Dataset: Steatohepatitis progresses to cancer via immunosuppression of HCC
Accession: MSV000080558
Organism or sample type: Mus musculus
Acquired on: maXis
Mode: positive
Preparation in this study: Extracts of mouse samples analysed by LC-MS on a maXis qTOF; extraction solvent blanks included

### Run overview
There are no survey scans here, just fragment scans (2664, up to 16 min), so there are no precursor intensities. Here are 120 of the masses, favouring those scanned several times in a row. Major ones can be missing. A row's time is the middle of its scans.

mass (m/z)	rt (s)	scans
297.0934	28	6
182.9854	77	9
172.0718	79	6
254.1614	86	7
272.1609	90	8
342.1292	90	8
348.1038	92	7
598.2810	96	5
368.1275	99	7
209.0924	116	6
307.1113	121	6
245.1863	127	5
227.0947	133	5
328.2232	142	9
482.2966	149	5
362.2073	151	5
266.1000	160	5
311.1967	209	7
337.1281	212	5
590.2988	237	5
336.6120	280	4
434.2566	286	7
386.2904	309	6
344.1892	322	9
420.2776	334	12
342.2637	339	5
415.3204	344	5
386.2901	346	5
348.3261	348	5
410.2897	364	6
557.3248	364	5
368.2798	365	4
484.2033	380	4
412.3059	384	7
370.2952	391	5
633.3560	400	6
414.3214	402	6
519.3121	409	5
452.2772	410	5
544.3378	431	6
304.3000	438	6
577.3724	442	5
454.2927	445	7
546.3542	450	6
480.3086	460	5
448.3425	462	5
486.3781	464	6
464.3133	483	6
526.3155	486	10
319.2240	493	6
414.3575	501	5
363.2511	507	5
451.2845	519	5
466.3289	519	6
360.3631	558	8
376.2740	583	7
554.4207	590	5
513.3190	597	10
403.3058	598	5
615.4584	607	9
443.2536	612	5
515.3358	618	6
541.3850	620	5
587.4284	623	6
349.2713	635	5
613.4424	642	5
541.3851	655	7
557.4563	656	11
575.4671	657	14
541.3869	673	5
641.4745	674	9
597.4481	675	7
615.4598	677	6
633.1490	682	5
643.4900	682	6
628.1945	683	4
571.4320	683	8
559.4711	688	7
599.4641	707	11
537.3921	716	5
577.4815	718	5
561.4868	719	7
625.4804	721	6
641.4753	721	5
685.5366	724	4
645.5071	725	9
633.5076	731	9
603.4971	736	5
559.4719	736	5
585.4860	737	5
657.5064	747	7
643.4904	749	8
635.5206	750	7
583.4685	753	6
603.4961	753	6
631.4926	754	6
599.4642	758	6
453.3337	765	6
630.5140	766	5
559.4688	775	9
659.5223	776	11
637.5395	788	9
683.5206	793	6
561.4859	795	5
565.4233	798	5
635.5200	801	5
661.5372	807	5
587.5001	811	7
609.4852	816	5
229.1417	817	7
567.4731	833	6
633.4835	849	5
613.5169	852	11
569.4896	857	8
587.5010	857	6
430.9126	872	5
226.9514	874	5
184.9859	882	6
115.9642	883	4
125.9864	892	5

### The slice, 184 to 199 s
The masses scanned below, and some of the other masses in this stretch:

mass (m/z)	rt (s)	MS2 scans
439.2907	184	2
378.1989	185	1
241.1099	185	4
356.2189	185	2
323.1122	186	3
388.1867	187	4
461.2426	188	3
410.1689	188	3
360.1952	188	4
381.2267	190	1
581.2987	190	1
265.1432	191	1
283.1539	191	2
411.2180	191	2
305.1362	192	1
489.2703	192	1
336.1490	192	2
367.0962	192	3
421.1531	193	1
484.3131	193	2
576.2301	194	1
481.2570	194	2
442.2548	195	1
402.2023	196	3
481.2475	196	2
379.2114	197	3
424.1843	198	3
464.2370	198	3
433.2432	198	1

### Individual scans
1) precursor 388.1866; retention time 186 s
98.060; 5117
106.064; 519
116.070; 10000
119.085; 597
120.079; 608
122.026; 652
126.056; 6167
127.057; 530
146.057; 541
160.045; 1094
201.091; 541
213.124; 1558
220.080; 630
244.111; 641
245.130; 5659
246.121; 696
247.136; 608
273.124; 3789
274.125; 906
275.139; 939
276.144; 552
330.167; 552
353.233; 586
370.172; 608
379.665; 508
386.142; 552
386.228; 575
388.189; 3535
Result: Likely formula C20H25N3O5 ([M+H]+, ion C20H26N3O5+). Likely class: Carboxylic acids and derivatives.
Peak formulas, by exact mass: m/z 98.060 C5H8NO+; m/z 106.064 C7H8N+; m/z 116.070 C5H10NO2+; m/z 119.085 C9H11+; m/z 120.079 C8H10N+; m/z 126.056 C6H8NO2+; m/z 201.091 C13H13O2+; m/z 213.124 C10H17N2O3+; m/z 244.111 C18H14N+; m/z 273.124 C15H17N2O3+; m/z 275.139 C15H19N2O3+; m/z 330.167 C19H24NO4+; m/z 370.172 C20H24N3O4+; m/z 388.189 C20H26N3O5+ precursor
Structure candidates for C20H25N3O5 [M+H]+, most likely first: O=CN1CCCC1C(=O)NC(Cc1ccccc1)C(=O)N1CCCC1C(=O)O (in silico) (0.20); O=C1CCN(C(=O)NC(Cc2ccccc2)C(=O)N2CCCC2C(=O)O)CC1 (0.03); other (0.77)

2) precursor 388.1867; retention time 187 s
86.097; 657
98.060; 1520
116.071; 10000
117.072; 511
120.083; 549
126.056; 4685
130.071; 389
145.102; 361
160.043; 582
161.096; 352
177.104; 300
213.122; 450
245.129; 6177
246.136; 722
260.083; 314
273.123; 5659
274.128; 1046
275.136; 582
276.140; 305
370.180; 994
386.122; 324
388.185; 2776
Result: Likely formula C20H25N3O5 ([M+H]+, ion C20H26N3O5+). Likely class: Carboxylic acids and derivatives.
Peak formulas, by exact mass: m/z 86.097 C5H12N+; m/z 98.060 C5H8NO+; m/z 116.071 C5H10NO2+; m/z 126.056 C6H8NO2+; m/z 213.122 C10H17N2O3+; m/z 245.129 C14H17N2O2+; m/z 273.123 C15H17N2O3+; m/z 275.136 C15H19N2O3+; m/z 370.180 C20H24N3O4+; m/z 388.185 C20H26N3O5+ precursor
Structure candidates for C20H25N3O5 [M+H]+, most likely first: O=CN1CCCC1C(=O)NC(Cc1ccccc1)C(=O)N1CCCC1C(=O)O (in silico) (0.20); other (0.80)

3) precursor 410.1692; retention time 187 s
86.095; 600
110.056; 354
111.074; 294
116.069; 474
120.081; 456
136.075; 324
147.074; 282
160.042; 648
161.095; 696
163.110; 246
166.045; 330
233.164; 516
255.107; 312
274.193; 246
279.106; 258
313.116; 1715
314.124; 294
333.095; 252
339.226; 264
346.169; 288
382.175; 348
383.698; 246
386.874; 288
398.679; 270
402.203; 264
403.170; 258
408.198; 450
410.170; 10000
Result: Comes out with scan 1, and the two masses fit one molecule, C20H25N3O5, as [M+H]+ there and [M+Na]+ here. The ion is then C20H25N3NaO5+.
Peak formulas, by exact mass: m/z 86.095 C5H12N+; m/z 116.069 C5H10NO2+; m/z 120.081 C8H10N+; m/z 136.075 C8H10NO+; m/z 166.045 C3H8N3O5+; m/z 274.193 C16H24N3O+; m/z 382.175 C19H25N3NaO4+; m/z 410.170 C20H25N3NaO5+ precursor

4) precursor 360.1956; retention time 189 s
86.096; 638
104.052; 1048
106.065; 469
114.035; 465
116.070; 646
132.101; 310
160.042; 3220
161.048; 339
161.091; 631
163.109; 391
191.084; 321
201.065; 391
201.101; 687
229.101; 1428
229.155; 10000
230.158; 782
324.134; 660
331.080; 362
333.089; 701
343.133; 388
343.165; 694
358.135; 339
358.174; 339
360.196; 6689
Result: Likely formula C16H29N3O4S ([M+H]+, ion C16H30N3O4S+).
Peak formulas, by exact mass: m/z 86.096 C5H12N+; m/z 104.052 C4H10NS+; m/z 106.065 C7H8N+; m/z 116.070 C5H10NO2+; m/z 160.042 C6H10NO2S+; m/z 161.091 C6H13N2O3+; m/z 229.101 C10H17N2O2S+; m/z 229.155 C11H21N2O3+; m/z 343.165 C16H27N2O4S+; m/z 360.196 C16H30N3O4S+ precursor
Structure candidates for C16H29N3O4S [M+H]+, most likely first: Met-Pro-Ile, CCC(C)C(NC(=O)C1CCCN1C(=O)C(N)CCSC)C(=O)O (0.10); other (0.90)

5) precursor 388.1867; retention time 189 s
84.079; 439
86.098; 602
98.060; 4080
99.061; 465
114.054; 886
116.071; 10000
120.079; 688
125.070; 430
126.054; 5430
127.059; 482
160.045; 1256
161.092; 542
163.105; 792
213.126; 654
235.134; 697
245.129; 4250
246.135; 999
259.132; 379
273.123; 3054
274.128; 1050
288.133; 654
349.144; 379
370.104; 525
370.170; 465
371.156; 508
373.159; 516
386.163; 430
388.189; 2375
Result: Likely formula C20H25N3O5 ([M+H]+, ion C20H26N3O5+). Likely class: Carboxylic acids and derivatives.
Peak formulas, by exact mass: m/z 84.079 C5H10N+; m/z 86.098 C5H12N+; m/z 98.060 C5H8NO+; m/z 114.054 C5H8NO2+; m/z 116.071 C5H10NO2+; m/z 120.079 C8H10N+; m/z 125.070 C6H9N2O+; m/z 126.054 C6H8NO2+; m/z 161.092 C6H13N2O3+; m/z 213.126 C15H17O+; m/z 235.134 C14H19O3+; m/z 245.129 C14H17N2O2+; m/z 273.123 C15H17N2O3+; m/z 288.133 C15H18N3O3+; m/z 388.189 C20H26N3O5+ precursor
Structure candidates for C20H25N3O5 [M+H]+, most likely first: O=CN1CCCC1C(=O)NC(Cc1ccccc1)C(=O)N1CCCC1C(=O)O (in silico) (0.20); other (0.80)

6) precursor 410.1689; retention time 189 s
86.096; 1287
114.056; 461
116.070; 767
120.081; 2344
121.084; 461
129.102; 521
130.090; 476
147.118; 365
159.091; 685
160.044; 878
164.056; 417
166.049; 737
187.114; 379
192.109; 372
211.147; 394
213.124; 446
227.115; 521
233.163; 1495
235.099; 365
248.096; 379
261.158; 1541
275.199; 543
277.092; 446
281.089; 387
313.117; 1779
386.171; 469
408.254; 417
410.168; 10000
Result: Appears at about the same time as scan 1, and together they fit one molecule, C20H25N3O5, as [M+H]+ there and [M+Na]+ here. So this ion is probably C20H25N3NaO5+.
Peak formulas, by exact mass: m/z 86.096 C5H12N+; m/z 114.056 C5H8NO2+; m/z 116.070 C5H10NO2+; m/z 120.081 C8H10N+; m/z 129.102 C6H13N2O+; m/z 147.118 C11H15+; m/z 159.091 C10H11N2+; m/z 164.056 C5H10NO5+; m/z 192.109 C8H15N3NaO+; m/z 277.092 C15H14N2NaO2+; m/z 410.168 C20H25N3NaO5+ precursor

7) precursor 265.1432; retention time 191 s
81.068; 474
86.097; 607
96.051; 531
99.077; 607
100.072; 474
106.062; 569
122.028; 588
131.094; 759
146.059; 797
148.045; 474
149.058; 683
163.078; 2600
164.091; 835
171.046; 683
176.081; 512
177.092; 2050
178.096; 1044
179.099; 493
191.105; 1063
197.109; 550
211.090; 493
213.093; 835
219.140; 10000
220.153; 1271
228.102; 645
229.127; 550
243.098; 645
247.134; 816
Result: Composition C15H21O4+; not identified further.

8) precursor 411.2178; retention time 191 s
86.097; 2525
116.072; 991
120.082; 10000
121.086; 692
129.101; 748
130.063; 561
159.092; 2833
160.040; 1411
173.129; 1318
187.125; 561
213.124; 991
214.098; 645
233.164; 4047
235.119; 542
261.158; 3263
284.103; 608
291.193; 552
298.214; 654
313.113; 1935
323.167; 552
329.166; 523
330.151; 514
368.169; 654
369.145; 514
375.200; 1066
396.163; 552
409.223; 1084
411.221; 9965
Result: By mass alone: 116.072 C5H10NO2+, 86.097 C5H12N+.

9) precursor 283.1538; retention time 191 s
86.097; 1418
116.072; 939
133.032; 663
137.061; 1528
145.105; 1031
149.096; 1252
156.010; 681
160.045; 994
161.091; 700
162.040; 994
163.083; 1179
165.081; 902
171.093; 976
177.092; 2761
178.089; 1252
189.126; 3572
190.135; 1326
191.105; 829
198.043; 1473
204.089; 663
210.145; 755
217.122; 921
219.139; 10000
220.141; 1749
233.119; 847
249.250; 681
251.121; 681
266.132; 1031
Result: Losses from the precursor: CH2O2 + H2O to 219.139. By mass alone: 116.072 C5H10NO2+, 86.097 C5H12N+.

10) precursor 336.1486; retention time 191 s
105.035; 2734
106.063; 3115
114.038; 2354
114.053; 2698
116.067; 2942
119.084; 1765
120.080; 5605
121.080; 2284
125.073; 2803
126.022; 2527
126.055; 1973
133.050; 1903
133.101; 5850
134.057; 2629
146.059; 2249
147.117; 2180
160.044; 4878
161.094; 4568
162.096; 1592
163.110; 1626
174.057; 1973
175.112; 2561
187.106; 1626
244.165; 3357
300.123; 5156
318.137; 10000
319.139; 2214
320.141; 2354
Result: Losses from the precursor: H2O to 318.137. By mass alone: 147.117 C11H15+, 133.101 C10H13+.

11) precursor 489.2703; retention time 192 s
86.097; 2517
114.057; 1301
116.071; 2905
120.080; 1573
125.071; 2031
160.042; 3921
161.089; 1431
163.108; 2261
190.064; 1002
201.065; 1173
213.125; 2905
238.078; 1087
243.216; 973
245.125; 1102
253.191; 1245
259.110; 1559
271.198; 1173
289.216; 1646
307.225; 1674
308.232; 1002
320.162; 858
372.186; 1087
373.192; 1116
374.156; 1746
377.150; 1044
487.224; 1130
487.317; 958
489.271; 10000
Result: Best ion formula, uncertain: C25H37N4O6+. The call may need more than this one scan.
Peak formulas, by exact mass: m/z 86.097 C5H12N+; m/z 116.071 C5H10NO2+; m/z 120.080 C8H10N+; m/z 125.071 C6H9N2O+; m/z 163.108 C6H15N2O3+; m/z 190.064 C14H8N+; m/z 201.065 C11H9N2O2+; m/z 243.216 C12H27N4O+; m/z 245.125 C9H17N4O4+; m/z 253.191 C14H25N2O2+; m/z 289.216 C19H29O2+; m/z 308.232 C17H30N3O2+; m/z 320.162 C16H22N3O4+; m/z 373.192 C24H25N2O2+; m/z 374.156 C20H24NO6+; m/z 489.271 C25H37N4O6+ precursor

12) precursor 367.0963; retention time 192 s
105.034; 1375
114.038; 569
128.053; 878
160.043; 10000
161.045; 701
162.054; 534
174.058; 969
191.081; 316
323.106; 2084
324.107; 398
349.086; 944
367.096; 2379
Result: Likely formula C16H18N2O6S ([M+H]+, ion C16H19N2O6S+).
Peak formulas, by exact mass: m/z 105.034 C7H5O+; m/z 114.038 C5H8NS+; m/z 128.053 C6H10NS+; m/z 160.043 C6H10NO2S+; m/z 162.054 C9H8NO2+; m/z 174.058 C7H12NO2S+; m/z 323.106 C15H19N2O4S+; m/z 349.086 C16H17N2O5S+; m/z 367.096 C16H19N2O6S+ precursor
Structure candidates for C16H18N2O6S [M+H]+, most likely first: CC1(C)SC(C(NC(=O)C(=O)c2ccccc2)C(=O)O)NC1C(=O)O (in silico) (0.15); CC1(C)SC(C(=O)C(NC(=O)c2ccccc2)C(=O)O)NC1C(=O)O (in silico) (0.06); other (0.79)

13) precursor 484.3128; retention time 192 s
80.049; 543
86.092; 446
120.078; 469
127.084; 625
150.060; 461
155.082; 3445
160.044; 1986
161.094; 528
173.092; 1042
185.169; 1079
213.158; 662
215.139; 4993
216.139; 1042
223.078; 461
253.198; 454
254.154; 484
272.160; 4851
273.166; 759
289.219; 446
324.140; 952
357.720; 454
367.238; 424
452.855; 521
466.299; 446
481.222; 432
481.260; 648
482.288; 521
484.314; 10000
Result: Best ion formula, uncertain: C23H42N5O6+.
Peak formulas, by exact mass: m/z 80.049 C5H6N+; m/z 155.082 C7H11N2O2+; m/z 161.094 C6H13N2O3+; m/z 173.092 C7H13N2O3+; m/z 215.139 C10H19N2O3+; m/z 216.139 C14H18NO+; m/z 254.154 C17H20NO+; m/z 272.160 C12H22N3O4+; m/z 289.219 C19H29O2+; m/z 466.299 C23H40N5O5+; m/z 484.314 C23H42N5O6+ precursor
Structure candidates for C23H41N5O6 [M+H]+, most likely first: CC(C)CC(NC(=O)C(N)C(C)C)C(=O)NCC(=O)N1CCCC1C(=O)NC(C(=O)O)C(C)C (0.12); CCC(C)C(N)C(=O)NC(C(=O)NCC(=O)N1CCCC1C(=O)NC(C(=O)O)C(C)C)C(C)C (in silico) (0.11); other (0.77)

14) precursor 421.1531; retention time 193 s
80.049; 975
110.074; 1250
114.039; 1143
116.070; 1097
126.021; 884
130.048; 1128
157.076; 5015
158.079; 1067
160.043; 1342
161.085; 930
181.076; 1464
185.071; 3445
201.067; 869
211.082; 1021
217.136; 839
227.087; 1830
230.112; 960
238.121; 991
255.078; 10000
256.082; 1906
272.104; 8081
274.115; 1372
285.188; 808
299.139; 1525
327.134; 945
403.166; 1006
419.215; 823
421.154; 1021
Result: Formula candidates: C19H25N4O5S+, score 0.11. By mass alone: 116.070 C5H10NO2+.

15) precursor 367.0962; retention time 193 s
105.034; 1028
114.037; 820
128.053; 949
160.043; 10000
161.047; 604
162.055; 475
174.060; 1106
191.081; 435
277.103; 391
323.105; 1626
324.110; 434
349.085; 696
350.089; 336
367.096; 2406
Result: Likely formula C16H18N2O6S ([M+H]+, ion C16H19N2O6S+).
Peak formulas, by exact mass: m/z 105.034 C7H5O+; m/z 114.037 C5H8NS+; m/z 128.053 C6H10NS+; m/z 160.043 C6H10NO2S+; m/z 162.055 C9H8NO2+; m/z 174.060 C7H12NO2S+; m/z 191.081 C10H11N2O2+; m/z 323.105 C15H19N2O4S+; m/z 349.085 C16H17N2O5S+; m/z 367.096 C16H19N2O6S+ precursor
Structure candidates for C16H18N2O6S [M+H]+, most likely first: CC1(C)SC(C(NC(=O)C(=O)c2ccccc2)C(=O)O)NC1C(=O)O (in silico) (0.15); CC1(C)SC(C(=O)C(NC(=O)c2ccccc2)C(=O)O)NC1C(=O)O (in silico) (0.06); other (0.79)

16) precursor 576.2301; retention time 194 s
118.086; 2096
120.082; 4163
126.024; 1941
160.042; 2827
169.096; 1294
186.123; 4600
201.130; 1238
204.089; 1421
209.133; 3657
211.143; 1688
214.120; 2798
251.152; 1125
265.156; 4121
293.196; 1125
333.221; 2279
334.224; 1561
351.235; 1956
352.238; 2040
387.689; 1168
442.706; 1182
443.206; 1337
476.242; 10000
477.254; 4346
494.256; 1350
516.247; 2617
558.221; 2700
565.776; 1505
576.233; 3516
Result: Losses from the precursor: H2O to 558.221. By mass alone: 118.086 C5H12NO2+.

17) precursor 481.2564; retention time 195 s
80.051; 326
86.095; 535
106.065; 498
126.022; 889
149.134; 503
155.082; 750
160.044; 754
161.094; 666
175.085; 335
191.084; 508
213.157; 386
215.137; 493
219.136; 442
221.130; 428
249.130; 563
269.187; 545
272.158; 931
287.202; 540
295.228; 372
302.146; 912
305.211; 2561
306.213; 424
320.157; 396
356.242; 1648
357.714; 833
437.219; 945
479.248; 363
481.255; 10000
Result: By mass alone: 86.095 C5H12N+, 80.051 C5H6N+.

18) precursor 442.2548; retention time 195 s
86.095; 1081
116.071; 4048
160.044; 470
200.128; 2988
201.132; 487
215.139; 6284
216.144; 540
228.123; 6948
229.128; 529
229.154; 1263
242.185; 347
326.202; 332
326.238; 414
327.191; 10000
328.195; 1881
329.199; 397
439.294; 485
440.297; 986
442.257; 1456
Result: [M+H]+ of C21H35N3O7; a weak lead is COC(=O)CCC(=O)NC(CC(C)C)C(=O)NC(C(=O)N1CCCC1C(=O)O)C(C)C or something close to it. Likely class: Carboxylic acids and derivatives.
Peak formulas, by exact mass: m/z 86.095 C5H12N+; m/z 116.071 C5H10NO2+; m/z 200.128 C10H18NO3+; m/z 215.139 C10H19N2O3+; m/z 228.123 C11H18NO4+; m/z 229.154 C11H21N2O3+; m/z 327.191 C16H27N2O5+; m/z 442.257 C21H36N3O7+ precursor
Structure candidates for C21H35N3O7 [M+H]+, most likely first: COC(=O)CCC(=O)NC(CC(C)C)C(=O)NC(C(=O)N1CCCC1C(=O)O)C(C)C (0.11); CC(C)CC(NC(=O)CCCC(=O)O)C(=O)NC(C(=O)N1CCCC1C(=O)O)C(C)C (in silico) (0.03); other (0.86)

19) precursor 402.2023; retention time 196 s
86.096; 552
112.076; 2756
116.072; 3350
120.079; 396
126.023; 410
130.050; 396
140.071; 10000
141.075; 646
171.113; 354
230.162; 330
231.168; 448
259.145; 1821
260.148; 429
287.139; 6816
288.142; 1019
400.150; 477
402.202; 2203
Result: Likely formula C21H27N3O5 ([M+H]+, ion C21H28N3O5+). Likely class: Polypeptides.
Peak formulas, by exact mass: m/z 86.096 C5H12N+; m/z 112.076 C6H10NO+; m/z 116.072 C5H10NO2+; m/z 140.071 C7H10NO2+; m/z 231.168 C11H23N2O3+; m/z 259.145 C15H19N2O2+; m/z 287.139 C16H19N2O3+; m/z 402.202 C21H28N3O5+ precursor
Structure candidates for C21H27N3O5 [M+H]+, most likely first: CC(=O)N1CCCC1C(=O)NC(Cc1ccccc1)C(=O)N1CCCC1C(=O)O (in silico) (0.23); other (0.77)

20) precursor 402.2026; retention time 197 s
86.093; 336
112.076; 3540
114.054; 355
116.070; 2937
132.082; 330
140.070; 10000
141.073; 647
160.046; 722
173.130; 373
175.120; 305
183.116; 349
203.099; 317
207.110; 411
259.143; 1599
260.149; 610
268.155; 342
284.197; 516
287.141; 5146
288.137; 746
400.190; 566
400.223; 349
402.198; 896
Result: Likely formula C21H27N3O5 ([M+H]+, ion C21H28N3O5+). Likely class: Polypeptides.
Peak formulas, by exact mass: m/z 112.076 C6H10NO+; m/z 116.070 C5H10NO2+; m/z 140.070 C7H10NO2+; m/z 259.143 C15H19N2O2+; m/z 287.141 C16H19N2O3+; m/z 402.198 C21H28N3O5+ precursor
Structure candidates for C21H27N3O5 [M+H]+, most likely first: CC(=O)N1CCCC1C(=O)NC(Cc1ccccc1)C(=O)N1CCCC1C(=O)O (in silico) (0.23); other (0.77)

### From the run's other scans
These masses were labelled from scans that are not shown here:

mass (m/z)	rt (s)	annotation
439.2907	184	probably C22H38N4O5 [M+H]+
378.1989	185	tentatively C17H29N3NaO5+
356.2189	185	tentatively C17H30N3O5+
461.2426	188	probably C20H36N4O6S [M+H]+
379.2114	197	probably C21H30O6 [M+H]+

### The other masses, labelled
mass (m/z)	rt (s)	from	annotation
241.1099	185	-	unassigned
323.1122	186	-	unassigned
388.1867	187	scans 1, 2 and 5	probably C20H25N3O5 [M+H]+
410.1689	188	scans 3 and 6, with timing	probably [M+Na]+ of the molecule that gives 388.1867 (C20H25N3O5)
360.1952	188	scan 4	probably C16H29N3O4S [M+H]+
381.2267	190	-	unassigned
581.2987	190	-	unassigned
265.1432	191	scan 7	probably C15H21O4+
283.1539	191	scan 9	unassigned
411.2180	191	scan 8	unassigned
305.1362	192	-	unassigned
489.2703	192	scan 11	tentatively C25H37N4O6+
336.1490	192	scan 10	unassigned
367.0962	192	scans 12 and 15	probably C16H18N2O6S [M+H]+
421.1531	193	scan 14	unassigned
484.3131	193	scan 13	tentatively C23H42N5O6+
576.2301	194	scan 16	unassigned
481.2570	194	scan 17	unassigned
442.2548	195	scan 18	tentatively COC(=O)CCC(=O)NC(CC(C)C)C(=O)NC(C(=O)N1CCCC1C(=O)O)C(C)C or an isomer, C21H35N3O7 [M+H]+
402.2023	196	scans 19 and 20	probably C21H27N3O5 [M+H]+
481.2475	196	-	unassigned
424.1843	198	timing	probably [M+Na]+ of the molecule that gives 402.2023 (C21H27N3O5)
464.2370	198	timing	probably [M+Na]+ of the molecule that gives 442.2548 (C21H35N3O7)
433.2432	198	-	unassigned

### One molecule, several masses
- At 187 s, 2 masses probably come from one molecule, C20H25N3O5: 388.1867 [M+H]+ and 410.1689 [M+Na]+.
- At 195 s, 2 masses probably come from one molecule, tentatively COC(=O)CCC(=O)NC(CC(C)C)C(=O)NC(C(=O)N1CCCC1C(=O)O)C(C)C or an isomer (C21H35N3O7): 442.2548 [M+H]+ and 464.2370 [M+Na]+.
- At 196 s, 2 masses probably come from one molecule, C21H27N3O5: 402.2023 [M+H]+ and 424.1843 [M+Na]+.